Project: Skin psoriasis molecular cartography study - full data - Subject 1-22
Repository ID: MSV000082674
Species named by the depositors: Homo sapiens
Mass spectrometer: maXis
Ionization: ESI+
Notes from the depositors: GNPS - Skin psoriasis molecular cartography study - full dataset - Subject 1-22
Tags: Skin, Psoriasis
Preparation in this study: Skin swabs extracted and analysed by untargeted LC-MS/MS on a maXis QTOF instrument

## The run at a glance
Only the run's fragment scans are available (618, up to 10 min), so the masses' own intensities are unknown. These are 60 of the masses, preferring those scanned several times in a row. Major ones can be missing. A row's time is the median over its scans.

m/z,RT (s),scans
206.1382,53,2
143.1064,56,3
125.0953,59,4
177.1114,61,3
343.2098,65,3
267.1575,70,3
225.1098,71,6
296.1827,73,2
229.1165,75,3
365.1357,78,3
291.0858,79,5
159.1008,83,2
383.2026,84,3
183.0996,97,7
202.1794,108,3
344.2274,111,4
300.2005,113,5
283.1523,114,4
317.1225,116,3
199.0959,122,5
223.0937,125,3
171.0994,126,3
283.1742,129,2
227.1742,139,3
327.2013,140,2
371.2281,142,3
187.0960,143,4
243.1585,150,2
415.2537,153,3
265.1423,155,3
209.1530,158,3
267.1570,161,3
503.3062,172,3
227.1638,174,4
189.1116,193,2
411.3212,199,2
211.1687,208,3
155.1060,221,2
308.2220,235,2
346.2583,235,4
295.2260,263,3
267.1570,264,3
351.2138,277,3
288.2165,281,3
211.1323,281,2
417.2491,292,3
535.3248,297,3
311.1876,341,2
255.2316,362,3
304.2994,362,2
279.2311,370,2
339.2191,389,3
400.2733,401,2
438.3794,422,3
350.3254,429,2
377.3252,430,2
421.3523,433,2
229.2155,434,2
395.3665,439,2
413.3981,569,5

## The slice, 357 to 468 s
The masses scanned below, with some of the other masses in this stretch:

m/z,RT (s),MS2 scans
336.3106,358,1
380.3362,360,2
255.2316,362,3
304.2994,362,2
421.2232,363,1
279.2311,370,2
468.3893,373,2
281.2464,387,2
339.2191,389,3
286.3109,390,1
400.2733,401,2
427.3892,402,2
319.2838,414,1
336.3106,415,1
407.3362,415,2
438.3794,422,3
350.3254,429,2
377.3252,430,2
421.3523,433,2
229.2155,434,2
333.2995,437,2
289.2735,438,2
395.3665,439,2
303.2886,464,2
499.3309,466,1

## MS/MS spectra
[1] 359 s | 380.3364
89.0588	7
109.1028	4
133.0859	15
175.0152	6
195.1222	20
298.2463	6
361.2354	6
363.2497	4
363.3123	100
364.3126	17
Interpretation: Ion formula probably C20H46NO5+. This scan alone may not settle the call.

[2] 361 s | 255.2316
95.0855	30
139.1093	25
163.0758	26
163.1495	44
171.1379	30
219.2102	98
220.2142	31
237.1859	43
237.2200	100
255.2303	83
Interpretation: The ion is C16H31O2+.

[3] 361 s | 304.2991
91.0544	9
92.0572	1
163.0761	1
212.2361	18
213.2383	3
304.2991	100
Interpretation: Benzododecinium, CCCCCCCCCCCC[N+](C)(C)Cc1ccccc1 or a close isomer (C21H38N, [M]+). Likely class: Benzene and substituted derivatives.
Assigned peaks:
  91.0544 C7H7+
  212.2361 C14H30N+ (C7H8 lost)
  304.2991 precursor

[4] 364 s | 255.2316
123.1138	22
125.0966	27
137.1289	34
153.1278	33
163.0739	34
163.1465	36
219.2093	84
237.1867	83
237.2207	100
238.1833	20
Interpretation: The ion is C16H31O2+.

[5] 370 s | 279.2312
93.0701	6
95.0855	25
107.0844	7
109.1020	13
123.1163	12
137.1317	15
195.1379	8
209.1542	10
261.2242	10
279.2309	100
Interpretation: The ion is C18H31O2+. Likely class: Fatty Acyls.
Assigned peaks:
  93.0701 C7H9+
  95.0855 C7H11+
  107.0844 C8H11+
  109.1020 C8H13+
  123.1163 C9H15+
  137.1317 C10H17+
  195.1379 C12H19O2+ (C6H12 lost)
  209.1542 C13H21O2+ (C5H10 lost)
  279.2309 precursor

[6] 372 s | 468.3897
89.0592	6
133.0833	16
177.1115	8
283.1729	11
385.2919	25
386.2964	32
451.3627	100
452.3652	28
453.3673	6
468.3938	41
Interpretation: Likely Hexaethylene glycol monododecyl ether, CCCCCCCCCCCCOCCOCCOCCOCCOCCOCCO or a close isomer (C24H50O7, [M+NH4]+). Likely class: Organooxygen compounds.
Assigned peaks:
  283.1729 C12H27O7+
  451.3627 C24H51O7+ (NH3 lost)

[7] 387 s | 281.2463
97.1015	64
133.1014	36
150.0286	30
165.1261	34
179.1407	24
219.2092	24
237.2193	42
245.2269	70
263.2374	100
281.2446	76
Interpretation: The ion is C18H33O2+. Likely class: Fatty Acyls.
Assigned peaks:
  97.1015 C7H13+
  133.1014 C10H13+
  165.1261 C11H17O+
  219.2092 C16H27+ (C2H6O2 lost)
  237.2193 C16H29O+ (C2H4O lost)
  245.2269 C18H29+ (2 H2O lost)
  263.2374 C18H31O+ (H2O lost)
  281.2446 precursor

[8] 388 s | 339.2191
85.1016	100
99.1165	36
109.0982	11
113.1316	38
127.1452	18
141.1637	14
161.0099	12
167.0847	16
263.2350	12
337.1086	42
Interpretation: Ion formula probably C16H35O5S+. Likely class: Organic sulfuric acids and derivatives.
Ranked candidates for C16H34O5S [M+H]+:
  2-tetradecoxyethyl hydrogen sulfate, CCCCCCCCCCCCCCOCCOS(=O)(=O)O (38%)
  2-tetradecan-2-yloxyethyl hydrogen sulfate, CCCCCCCCCCCCC(C)OCCOS(=O)(=O)O (5%)
  something else (57%)
Assigned peaks:
  85.1016 C6H13+
  99.1165 C7H15+
  113.1316 C8H17+
  141.1637 C10H21+

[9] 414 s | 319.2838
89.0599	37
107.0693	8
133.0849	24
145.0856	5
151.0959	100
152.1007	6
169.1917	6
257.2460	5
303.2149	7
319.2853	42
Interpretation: The ion is C18H39O4+. Likely class: Organooxygen compounds.
Assigned peaks:
  107.0693 C4H11O3+
  145.0856 C7H13O3+
  151.0959 C6H15O4+
  257.2460 C16H33O2+ (C2H6O2 lost)
  319.2853 precursor

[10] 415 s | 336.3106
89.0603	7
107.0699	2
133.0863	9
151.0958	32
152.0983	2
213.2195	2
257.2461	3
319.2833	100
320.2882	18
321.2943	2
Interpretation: Likely Triethylene Glycol Monododecyl Ether, CCCCCCCCCCCCOCCOCCOCCO or a close isomer (C18H38O4, [M+NH4]+). Likely class: Organooxygen compounds.
Assigned peaks:
  151.0958 C6H15O4+
  319.2833 C18H39O4+ (NH3 lost)

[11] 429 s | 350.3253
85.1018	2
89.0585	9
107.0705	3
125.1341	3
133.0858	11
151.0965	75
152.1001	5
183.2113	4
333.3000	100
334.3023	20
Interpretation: Likely formula C19H40O4 ([M+NH4]+, ion C19H44NO4+). Likely class: Organooxygen compounds.
Ranked candidates for C19H40O4 [M+NH4]+:
  2-[2-(2-tridecoxyethoxy)ethoxy]ethanol, CCCCCCCCCCCCCOCCOCCOCCO (50%)
  something else (50%)
Assigned peaks:
  151.0965 C6H15O4+
  333.3000 C19H41O4+ (NH3 lost)

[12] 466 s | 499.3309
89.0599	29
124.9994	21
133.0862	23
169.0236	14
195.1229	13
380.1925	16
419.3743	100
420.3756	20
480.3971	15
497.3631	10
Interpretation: Losses from the precursor: SO3 to 419.3743. Small ions: 133.0862 C6H13O3+, 89.0599 C4H9O2+. Possible markers: 133.0862 (polyethylene glycol unit), 89.0599 (polyethylene glycol unit). Tentative formulas, best first: C24H53O6P2+ 0.16.

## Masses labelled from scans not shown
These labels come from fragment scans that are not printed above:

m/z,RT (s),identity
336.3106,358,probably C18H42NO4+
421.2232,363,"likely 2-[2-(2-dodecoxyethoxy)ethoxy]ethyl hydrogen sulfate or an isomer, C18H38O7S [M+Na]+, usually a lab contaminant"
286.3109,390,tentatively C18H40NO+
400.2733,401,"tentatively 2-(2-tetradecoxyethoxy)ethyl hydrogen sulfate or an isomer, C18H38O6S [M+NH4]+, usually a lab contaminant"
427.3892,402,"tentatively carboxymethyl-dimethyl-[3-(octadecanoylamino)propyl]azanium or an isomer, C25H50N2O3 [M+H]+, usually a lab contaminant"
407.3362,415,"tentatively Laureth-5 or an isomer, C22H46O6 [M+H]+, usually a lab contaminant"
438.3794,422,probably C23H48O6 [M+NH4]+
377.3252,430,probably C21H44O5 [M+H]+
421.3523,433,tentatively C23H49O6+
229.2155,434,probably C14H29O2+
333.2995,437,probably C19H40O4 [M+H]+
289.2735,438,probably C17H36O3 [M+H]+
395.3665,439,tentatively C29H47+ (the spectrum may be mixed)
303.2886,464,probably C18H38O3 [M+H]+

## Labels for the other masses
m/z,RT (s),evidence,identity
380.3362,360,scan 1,tentatively C20H46NO5+
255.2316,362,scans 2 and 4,probably C16H31O2+
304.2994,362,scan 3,"Benzododecinium or an isomer, C21H38N [M]+, usually a lab contaminant"
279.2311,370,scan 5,C18H31O2+
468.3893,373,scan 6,"likely Hexaethylene glycol monododecyl ether or an isomer, C24H50O7 [M+NH4]+, usually a lab contaminant"
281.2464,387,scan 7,C18H33O2+
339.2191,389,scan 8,tentatively C16H35O5S+
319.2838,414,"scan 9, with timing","probably [M+H]+ of the molecule that gives 336.3106 (likely Triethylene Glycol Monododecyl Ether or an isomer), usually a lab contaminant"
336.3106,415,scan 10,"likely Triethylene Glycol Monododecyl Ether or an isomer, C18H38O4 [M+NH4]+, usually a lab contaminant"
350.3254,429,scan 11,probably C19H40O4 [M+NH4]+
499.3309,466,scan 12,not assigned

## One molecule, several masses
- At 415 s, 2 masses probably come from one molecule, likely Triethylene Glycol Monododecyl Ether or an isomer (C18H38O4), usually a lab contaminant: 336.3106 [M+NH4]+ and 319.2838 [M+H]+.